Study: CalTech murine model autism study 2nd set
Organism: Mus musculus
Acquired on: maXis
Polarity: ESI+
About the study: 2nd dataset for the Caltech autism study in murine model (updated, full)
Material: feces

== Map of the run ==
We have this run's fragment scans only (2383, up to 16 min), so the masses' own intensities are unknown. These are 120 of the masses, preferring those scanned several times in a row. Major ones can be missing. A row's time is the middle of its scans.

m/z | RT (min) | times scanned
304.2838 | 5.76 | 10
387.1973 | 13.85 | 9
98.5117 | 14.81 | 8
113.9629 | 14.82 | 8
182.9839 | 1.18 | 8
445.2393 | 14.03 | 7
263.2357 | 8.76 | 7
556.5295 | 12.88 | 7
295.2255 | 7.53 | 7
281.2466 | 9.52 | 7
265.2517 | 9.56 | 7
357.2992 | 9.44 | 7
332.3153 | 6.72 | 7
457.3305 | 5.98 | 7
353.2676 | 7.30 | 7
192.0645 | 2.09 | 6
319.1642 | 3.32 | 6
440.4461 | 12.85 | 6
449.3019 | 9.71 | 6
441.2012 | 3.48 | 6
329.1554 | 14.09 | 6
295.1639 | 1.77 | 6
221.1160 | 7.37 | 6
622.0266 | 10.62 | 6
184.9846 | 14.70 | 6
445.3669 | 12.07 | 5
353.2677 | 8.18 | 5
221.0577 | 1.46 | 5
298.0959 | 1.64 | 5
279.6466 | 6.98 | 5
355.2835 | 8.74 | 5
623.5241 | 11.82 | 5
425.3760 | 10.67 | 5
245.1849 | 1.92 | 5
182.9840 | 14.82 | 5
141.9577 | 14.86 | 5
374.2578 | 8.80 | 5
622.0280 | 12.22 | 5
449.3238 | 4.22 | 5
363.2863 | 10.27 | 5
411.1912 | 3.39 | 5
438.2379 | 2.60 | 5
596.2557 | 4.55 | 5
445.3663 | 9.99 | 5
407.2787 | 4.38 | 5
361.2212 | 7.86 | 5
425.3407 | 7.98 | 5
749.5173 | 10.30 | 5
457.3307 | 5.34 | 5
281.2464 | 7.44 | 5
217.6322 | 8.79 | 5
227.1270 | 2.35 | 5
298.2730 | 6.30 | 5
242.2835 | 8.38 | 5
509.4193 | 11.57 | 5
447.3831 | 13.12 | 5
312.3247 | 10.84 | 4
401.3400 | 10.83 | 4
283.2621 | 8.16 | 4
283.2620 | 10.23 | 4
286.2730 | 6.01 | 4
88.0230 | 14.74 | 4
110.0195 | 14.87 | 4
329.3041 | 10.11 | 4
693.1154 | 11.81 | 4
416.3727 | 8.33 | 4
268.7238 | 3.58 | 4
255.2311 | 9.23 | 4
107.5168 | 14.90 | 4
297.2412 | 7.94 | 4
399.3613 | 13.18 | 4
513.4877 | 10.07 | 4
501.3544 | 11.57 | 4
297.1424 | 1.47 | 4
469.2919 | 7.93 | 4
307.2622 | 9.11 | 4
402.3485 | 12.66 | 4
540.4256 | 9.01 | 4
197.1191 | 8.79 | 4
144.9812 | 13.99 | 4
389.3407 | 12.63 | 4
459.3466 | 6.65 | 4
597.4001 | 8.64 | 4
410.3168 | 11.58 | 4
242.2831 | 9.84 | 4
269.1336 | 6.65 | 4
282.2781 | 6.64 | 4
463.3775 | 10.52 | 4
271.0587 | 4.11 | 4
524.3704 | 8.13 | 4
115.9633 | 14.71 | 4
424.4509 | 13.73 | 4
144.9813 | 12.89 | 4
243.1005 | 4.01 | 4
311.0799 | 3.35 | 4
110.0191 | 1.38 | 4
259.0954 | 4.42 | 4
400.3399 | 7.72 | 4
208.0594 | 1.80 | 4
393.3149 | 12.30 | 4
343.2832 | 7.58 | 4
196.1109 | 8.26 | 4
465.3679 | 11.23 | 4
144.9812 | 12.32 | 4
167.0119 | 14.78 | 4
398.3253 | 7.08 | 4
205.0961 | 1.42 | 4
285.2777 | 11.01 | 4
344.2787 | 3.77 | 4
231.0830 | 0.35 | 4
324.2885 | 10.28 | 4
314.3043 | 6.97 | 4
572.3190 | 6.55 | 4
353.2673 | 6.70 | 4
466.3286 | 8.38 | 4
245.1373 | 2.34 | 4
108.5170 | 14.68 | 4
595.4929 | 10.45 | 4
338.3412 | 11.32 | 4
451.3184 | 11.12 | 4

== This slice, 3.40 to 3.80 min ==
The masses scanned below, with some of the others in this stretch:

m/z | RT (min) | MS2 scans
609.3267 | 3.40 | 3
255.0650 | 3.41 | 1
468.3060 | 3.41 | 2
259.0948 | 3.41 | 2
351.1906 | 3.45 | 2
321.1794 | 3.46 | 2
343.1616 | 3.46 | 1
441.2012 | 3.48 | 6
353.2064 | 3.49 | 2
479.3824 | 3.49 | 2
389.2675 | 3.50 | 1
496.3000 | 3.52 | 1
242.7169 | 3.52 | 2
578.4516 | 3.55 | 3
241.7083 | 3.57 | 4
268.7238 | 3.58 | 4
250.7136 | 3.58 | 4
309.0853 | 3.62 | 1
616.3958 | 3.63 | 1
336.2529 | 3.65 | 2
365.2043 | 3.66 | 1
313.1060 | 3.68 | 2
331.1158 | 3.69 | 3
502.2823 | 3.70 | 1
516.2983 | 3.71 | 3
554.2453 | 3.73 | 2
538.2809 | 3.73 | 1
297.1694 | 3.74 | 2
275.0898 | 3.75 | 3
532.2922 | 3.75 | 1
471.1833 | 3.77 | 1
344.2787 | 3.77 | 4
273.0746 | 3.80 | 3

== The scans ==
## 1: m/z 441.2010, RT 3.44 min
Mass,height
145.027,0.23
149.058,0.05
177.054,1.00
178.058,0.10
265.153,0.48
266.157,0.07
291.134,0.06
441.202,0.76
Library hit: Diferuloyl putrescine; C24H28N2O6; [M+H]+; C(=Cc1ccc(O)c(OC)c1)C(=O)NCCCCNC(=O)C=Cc1ccc(O)c(OC)c1. Class: Benzenoids / Phenols.
Annotated peaks:
- 145.027 = C9H5O2+
- 149.058 = C9H9O2+ (piece *C=Cc1ccc(O)c(OC)c1)
- 177.054 = C10H9O3+ feruloyl acylium
- 265.153 = C14H21N2O3+ (piece *NCCCCNC(=O)C=Cc1ccc(O)c(OC)c1)
- 291.134 = C15H19N2O4+ (piece *C(=O)NCCCCNC(=O)C=Cc1ccc(O)c(OC)c1)
- 441.202 = C24H29N2O6+ (precursor)

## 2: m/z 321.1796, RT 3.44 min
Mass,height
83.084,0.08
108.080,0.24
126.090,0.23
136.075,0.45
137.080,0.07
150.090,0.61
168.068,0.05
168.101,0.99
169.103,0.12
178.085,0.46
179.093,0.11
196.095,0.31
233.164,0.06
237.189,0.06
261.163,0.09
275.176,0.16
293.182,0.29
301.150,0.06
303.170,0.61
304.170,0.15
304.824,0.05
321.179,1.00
C17H25N2O4+; most likely C17H24N2O4 as [M+H]+. No structure assigned. Confidence 0.90.
Annotated peaks:
- 108.080 = C7H10N+
- 136.075 = C8H10NO+
- 150.090 = C9H12NO+
- 168.101 = C9H14NO2+
- 178.085 = C10H12NO2+
- 179.093 = C10H13NO2+•
- 196.095 = C10H14NO3+
- 233.164 = C14H21N2O+ loss of C3H4O3
- 303.170 = C17H23N2O3+ loss of H2O
- 321.179 = C17H25N2O4+ (precursor)

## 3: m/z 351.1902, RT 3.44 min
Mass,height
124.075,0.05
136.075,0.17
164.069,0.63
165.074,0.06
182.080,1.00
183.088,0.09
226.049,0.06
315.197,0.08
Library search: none. Formula candidates: C18H27N2O5+, score 0.37.

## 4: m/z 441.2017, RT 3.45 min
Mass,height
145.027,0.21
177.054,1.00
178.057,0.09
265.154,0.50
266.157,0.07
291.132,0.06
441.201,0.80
Putatively Diferuloyl putrescine (C24H28N2O6, [M+H]+): N(CCCCNC(=O)C=Cc1ccc(O)c(OC)c1)C(=O)C=Cc1ccc(O)c(OC)c1. Compound class: Benzenoids > Phenols.
Annotated peaks:
- 145.027 = C9H5O2+
- 177.054 = C10H9O3+ feruloyl acylium
- 265.154 = C14H21N2O3+ (piece *NCCCCNC(=O)C=Cc1ccc(O)c(OC)c1)
- 441.201 = C24H29N2O6+ (precursor)

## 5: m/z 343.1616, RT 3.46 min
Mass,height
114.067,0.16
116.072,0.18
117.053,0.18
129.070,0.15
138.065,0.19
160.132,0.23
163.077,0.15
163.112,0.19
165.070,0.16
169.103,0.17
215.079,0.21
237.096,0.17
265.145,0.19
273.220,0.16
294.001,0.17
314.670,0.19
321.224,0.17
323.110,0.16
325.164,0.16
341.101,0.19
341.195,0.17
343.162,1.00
Elutes with scan 2, and together they fit one molecule, C17H24N2O4, as [M+H]+ there and [M+Na]+ here. The ion is then C17H24N2NaO4+.

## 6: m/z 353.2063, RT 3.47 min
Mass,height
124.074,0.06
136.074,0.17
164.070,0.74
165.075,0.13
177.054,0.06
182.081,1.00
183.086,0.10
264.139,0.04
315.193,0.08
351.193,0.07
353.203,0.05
Tentative composition C18H29N2O5+. Confidence 0.71.
Annotated peaks:
- 124.074 = C7H10NO+
- 136.074 = C8H10NO+
- 164.070 = C9H10NO2+
- 177.054 = C10H9O3+
- 182.081 = C9H12NO3+
- 353.203 = C18H29N2O5+ (precursor)

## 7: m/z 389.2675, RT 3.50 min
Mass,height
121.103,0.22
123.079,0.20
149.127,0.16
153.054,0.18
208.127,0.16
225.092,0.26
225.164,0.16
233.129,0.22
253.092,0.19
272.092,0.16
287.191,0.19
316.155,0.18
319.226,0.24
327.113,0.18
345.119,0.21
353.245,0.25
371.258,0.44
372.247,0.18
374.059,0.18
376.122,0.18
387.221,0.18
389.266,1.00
Tentative composition C24H37O4+. Some main peaks are unassigned, so the spectrum may be mixed.

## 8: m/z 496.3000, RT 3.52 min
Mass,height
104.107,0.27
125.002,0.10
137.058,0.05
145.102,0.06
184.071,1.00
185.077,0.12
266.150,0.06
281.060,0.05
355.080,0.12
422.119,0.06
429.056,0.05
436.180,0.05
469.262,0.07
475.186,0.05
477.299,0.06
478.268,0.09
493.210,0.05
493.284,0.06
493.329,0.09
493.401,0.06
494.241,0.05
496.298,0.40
Tentatively the lipid PC 15:0 (C23H46NO8P, [M+H]+). Confidence 0.58.
Annotated peaks:
- 104.107 = C5H14NO+
- 137.058 = C8H9O2+
- 266.150 = C11H25NO4P+
- 496.298 = C23H47NO8P+ (precursor)

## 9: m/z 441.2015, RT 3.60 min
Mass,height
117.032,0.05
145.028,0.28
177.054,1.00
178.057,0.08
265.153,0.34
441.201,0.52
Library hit: Diferuloyl putrescine; C24H28N2O6; [M+H]+; COc1cc(C=CC(=O)NCCCCNC(=O)C=Cc2ccc(O)c(OC)c2)ccc1O. Class: Phenols.
Annotated peaks:
- 117.032 = C8H5O+
- 145.028 = C9H5O2+
- 177.054 = C10H9O3+ feruloyl acylium
- 265.153 = C14H21N2O3+ (piece *NCCCCNC(=O)C=Cc1ccc(O)c(OC)c1)
- 441.201 = C24H29N2O6+ (precursor)

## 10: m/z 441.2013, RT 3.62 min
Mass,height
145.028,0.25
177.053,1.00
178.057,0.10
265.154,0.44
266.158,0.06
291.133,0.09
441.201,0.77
[M+H]+, C24H28N2O6, COc1cc(C=CC(=O)NCCCCNC(=O)C=Cc2ccc(O)c(OC)c2)ccc1O, Diferuloyl putrescine [level 2]. (Benzenoids > Phenols).
Annotated peaks:
- 145.028 = C9H5O2+
- 177.053 = C10H9O3+ feruloyl acylium
- 265.154 = C14H21N2O3+ (piece *NCCCCNC(=O)C=Cc1ccc(O)c(OC)c1)
- 441.201 = C24H29N2O6+ (precursor)

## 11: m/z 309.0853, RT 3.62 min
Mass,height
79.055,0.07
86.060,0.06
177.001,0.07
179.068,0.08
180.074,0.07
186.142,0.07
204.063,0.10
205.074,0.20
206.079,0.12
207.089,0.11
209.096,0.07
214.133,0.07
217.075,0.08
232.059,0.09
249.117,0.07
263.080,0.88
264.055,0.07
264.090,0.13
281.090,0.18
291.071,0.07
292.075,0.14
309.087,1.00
Tentative composition C17H13N2O4+. Confidence 0.69.
Annotated peaks:
- 205.074 = C14H9N2+
- 209.096 = C15H13O+ loss of C2N2O3
- 217.075 = C15H9N2+ loss of C2H4O4
- 232.059 = C12H10NO4+ loss of C5H3N
- 263.080 = C16H11N2O2+ loss of CH2O2
- 281.090 = C16H13N2O3+ loss of CO
- 309.087 = C17H13N2O4+ (precursor)
Structure candidates for C17H12N2O4 [M+H]+, most likely first:
- Flazin, O=C(O)c1cc2c([nH]c3ccccc32)c(-c2ccc(CO)o2)n1 49%
- other 51%

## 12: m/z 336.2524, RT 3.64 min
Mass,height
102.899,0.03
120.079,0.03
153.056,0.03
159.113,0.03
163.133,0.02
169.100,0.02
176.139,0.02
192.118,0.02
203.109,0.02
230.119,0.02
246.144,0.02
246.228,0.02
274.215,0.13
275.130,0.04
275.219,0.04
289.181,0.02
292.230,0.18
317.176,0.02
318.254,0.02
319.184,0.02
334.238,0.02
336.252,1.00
Tentative composition C20H34NO3+.

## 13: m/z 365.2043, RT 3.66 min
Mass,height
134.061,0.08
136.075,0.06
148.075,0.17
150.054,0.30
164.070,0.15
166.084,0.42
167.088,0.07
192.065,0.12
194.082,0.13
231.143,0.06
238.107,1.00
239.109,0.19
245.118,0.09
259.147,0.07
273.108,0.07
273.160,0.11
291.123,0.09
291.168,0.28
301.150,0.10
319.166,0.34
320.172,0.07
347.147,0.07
Tentative composition C19H29N2O5+. Confidence 0.55.
Annotated peaks:
- 136.075 = C8H10NO+
- 148.075 = C9H10NO+
- 150.054 = C8H8NO2+
- 164.070 = C9H10NO2+
- 192.065 = C10H10NO3+
- 238.107 = C12H16NO4+
- 245.118 = C15H17O3+
- 273.160 = C16H21N2O2+ loss of C3H8O3
- 291.123 = C16H19O5+ loss of C3H10N2
- 291.168 = C16H23N2O3+ loss of C3H6O2

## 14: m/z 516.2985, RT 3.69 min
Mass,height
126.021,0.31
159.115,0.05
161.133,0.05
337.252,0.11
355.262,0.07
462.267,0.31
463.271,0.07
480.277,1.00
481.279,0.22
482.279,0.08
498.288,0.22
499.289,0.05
Level 3: C26H45NO7S | [M+H]+ | taurohyocholic acid or isomer | C(CC(C)C1CCC2C3C(O)C(O)C4CC(O)CCC4(C)C3CCC12C)C(=O)NCCS(=O)(=O)O. Class: Lipids and lipid-like molecules > Steroids and steroid derivatives.
Annotated peaks:
- 126.021 = C2H8NO3S+
- 337.252 = C24H33O+
- 355.262 = C24H35O2+
- 462.267 = C26H40NO4S+ loss of 3 H2O
- 480.277 = C26H42NO5S+ loss of 2 H2O
- 498.288 = C26H44NO6S+ loss of H2O

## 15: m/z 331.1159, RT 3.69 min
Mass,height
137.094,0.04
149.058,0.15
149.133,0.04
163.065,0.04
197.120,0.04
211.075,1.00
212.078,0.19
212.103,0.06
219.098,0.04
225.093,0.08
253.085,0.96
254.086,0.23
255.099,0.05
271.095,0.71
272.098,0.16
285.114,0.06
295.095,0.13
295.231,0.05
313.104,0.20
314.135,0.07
Tentative composition C18H19O6+. Confidence 0.70.
Annotated peaks:
- 149.058 = C9H9O2+
- 211.075 = C14H11O2+
- 253.085 = C16H13O3+ loss of C2H6O3
- 255.099 = C16H15O3+ loss of C2H4O3
- 271.095 = C16H15O4+ loss of C2H4O2
- 295.095 = C18H15O4+ loss of 2 H2O
- 313.104 = C18H17O5+ loss of H2O

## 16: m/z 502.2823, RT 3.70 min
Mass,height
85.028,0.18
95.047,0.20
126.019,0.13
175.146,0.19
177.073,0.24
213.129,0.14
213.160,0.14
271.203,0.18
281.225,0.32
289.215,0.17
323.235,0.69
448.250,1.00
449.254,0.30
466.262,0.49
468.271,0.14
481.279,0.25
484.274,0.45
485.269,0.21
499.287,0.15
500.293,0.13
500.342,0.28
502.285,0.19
[M+H]+ of C25H43NO7S; probably CC(CC(=O)NCCS(=O)(=O)O)C1CCC2C3C(O)CC4CC(O)CCC4(C)C3CC(O)C12C or a near isomer.

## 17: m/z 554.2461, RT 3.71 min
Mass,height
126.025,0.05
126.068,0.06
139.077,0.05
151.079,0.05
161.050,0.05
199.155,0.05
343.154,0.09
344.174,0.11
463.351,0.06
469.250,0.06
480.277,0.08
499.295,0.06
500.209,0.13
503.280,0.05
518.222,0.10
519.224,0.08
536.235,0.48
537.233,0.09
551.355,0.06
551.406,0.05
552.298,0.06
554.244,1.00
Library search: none. Formula candidates: C27H35F3N3O6+, score 0.11. Neutral losses: H2O to 536.235, 2 H2O to 518.222.

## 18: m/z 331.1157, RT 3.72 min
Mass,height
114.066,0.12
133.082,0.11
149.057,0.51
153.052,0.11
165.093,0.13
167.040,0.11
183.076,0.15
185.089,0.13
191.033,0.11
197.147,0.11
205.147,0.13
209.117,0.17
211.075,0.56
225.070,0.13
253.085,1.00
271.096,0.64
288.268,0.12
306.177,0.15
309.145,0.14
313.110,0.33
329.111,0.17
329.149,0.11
Tentative composition C18H19O6+.

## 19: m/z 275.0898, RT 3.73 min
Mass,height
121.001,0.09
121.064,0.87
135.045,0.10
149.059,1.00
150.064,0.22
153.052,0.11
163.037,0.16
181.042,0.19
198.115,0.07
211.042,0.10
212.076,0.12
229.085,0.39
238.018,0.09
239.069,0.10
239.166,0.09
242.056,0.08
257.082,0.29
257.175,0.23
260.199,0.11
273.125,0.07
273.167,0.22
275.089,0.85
C15H15O5+; most likely C15H14O5 as [M+H]+. No structure assigned. Confidence 0.84.
Annotated peaks:
- 121.064 = C8H9O+
- 149.059 = C9H9O2+
- 229.085 = C14H13O3+ loss of CH2O2
- 239.069 = C15H11O3+ loss of 2 H2O
- 275.089 = C15H15O5+ (precursor)

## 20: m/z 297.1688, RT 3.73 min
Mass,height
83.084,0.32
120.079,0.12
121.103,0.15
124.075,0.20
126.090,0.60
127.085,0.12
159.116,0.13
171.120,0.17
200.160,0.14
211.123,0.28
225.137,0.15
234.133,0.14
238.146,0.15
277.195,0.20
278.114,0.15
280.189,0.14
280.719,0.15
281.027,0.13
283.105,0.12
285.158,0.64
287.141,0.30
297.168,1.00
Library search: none. No formula scored well. Fragments with one fitting formula: 159.116 C12H15+.

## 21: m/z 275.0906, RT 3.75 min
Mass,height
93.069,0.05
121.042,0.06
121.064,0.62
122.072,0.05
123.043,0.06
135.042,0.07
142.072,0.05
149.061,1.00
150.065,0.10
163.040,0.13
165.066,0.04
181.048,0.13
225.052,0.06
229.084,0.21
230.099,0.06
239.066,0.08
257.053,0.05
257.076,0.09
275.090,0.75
Composition C15H15O5+; not identified further. This scan alone may not settle the call.

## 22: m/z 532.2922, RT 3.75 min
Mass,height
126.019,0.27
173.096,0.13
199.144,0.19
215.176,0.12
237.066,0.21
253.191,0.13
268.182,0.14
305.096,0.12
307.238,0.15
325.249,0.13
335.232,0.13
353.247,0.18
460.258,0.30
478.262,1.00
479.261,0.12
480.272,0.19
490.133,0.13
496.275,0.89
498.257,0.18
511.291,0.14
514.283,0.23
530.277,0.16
Tentative composition C26H46NO8S+. This scan alone may not settle the call.

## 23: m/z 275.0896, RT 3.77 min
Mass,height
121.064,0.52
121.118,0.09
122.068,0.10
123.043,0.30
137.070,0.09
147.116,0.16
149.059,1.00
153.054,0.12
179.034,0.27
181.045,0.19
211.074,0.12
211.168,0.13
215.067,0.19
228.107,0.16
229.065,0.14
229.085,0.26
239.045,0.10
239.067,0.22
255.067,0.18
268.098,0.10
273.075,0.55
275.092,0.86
Tentative composition C15H15O5+. Confidence 0.58.
Annotated peaks:
- 121.064 = C8H9O+
- 123.043 = C7H7O2+
- 149.059 = C9H9O2+
- 153.054 = C8H9O3+
- 179.034 = C9H7O4+ loss of C6H8O
- 211.074 = C14H11O2+ loss of CH2O2 + H2O
- 229.085 = C14H13O3+ loss of CH2O2
- 275.092 = C15H15O5+ (precursor)
Structure candidates for C15H14O5 [M+H]+, most likely first:
- 2-(3,5-dihydroxyphenyl)-3,4-dihydro-2H-chromene-5,7-diol, Oc1cc(O)cc(C2CCc3c(O)cc(O)cc3O2)c1 9%
- 2-(2,6-dihydroxyphenyl)-3,4-dihydro-2H-chromene-5,7-diol, Oc1cc(O)c2c(c1)OC(c1c(O)cccc1O)CC2 6%
- Luteoliflavan, Oc1cc(O)c2c(c1)OC(c1ccc(O)c(O)c1)CC2 6%
- other 79%

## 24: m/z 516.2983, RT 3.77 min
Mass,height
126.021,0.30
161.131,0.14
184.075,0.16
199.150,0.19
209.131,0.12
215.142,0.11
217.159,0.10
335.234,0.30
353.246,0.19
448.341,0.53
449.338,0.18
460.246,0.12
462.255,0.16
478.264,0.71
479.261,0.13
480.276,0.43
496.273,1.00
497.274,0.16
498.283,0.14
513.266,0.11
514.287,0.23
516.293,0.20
Composition C26H46NO7S+; not identified further.

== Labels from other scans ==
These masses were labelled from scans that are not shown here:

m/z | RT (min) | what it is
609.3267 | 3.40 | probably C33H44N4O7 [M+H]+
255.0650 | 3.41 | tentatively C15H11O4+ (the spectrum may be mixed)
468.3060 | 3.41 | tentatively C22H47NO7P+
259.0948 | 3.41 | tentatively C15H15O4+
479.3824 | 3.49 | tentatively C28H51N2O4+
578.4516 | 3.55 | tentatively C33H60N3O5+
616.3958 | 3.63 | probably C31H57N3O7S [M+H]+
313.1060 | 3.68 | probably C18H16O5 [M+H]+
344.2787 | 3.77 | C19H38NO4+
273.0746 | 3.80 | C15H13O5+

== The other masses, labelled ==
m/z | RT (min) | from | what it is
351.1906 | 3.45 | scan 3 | unlabelled
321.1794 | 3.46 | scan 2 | probably C17H24N2O4 [M+H]+
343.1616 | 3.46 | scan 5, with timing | probably [M+Na]+ of the molecule that gives 321.1794 (C17H24N2O4)
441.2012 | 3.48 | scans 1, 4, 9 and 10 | putatively Diferuloyl putrescine, C24H28N2O6 [M+H]+
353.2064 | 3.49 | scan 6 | tentatively C18H29N2O5+
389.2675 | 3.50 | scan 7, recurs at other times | tentatively C24H37O4+ (the spectrum may be mixed) (perhaps background, or a peak's tail)
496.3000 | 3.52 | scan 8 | tentatively PC 15:0, C23H46NO8P [M+H]+
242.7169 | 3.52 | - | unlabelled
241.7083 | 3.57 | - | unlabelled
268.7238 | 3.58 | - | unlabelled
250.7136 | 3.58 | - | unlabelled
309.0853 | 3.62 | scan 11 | tentatively C17H13N2O4+
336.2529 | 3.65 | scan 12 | tentatively C20H34NO3+
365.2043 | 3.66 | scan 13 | tentatively C19H29N2O5+
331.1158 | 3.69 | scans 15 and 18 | tentatively C18H19O6+
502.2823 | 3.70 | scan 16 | likely CC(CC(=O)NCCS(=O)(=O)O)C1CCC2C3C(O)CC4CC(O)CCC4(C)C3CC(O)C12C or an isomer, C25H43NO7S [M+H]+
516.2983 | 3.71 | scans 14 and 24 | tentatively taurohyocholic acid or an isomer, C26H45NO7S [M+H]+
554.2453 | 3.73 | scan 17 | unlabelled
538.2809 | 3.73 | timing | probably [M+Na]+ of the molecule that gives 516.2983 (tentatively taurohyocholic acid or an isomer)
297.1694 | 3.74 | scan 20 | unlabelled
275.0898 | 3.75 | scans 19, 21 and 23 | probably C15H14O5 [M+H]+
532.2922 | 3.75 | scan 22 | tentatively C26H46NO8S+
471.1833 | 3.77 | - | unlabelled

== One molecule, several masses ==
- At 3.46 min, 2 masses probably come from one molecule, C17H24N2O4: 321.1794 [M+H]+ and 343.1616 [M+Na]+.
- At 3.71 min, 2 masses probably come from one molecule, tentatively taurohyocholic acid or an isomer (C26H45NO7S): 516.2983 [M+H]+ and 538.2809 [M+Na]+.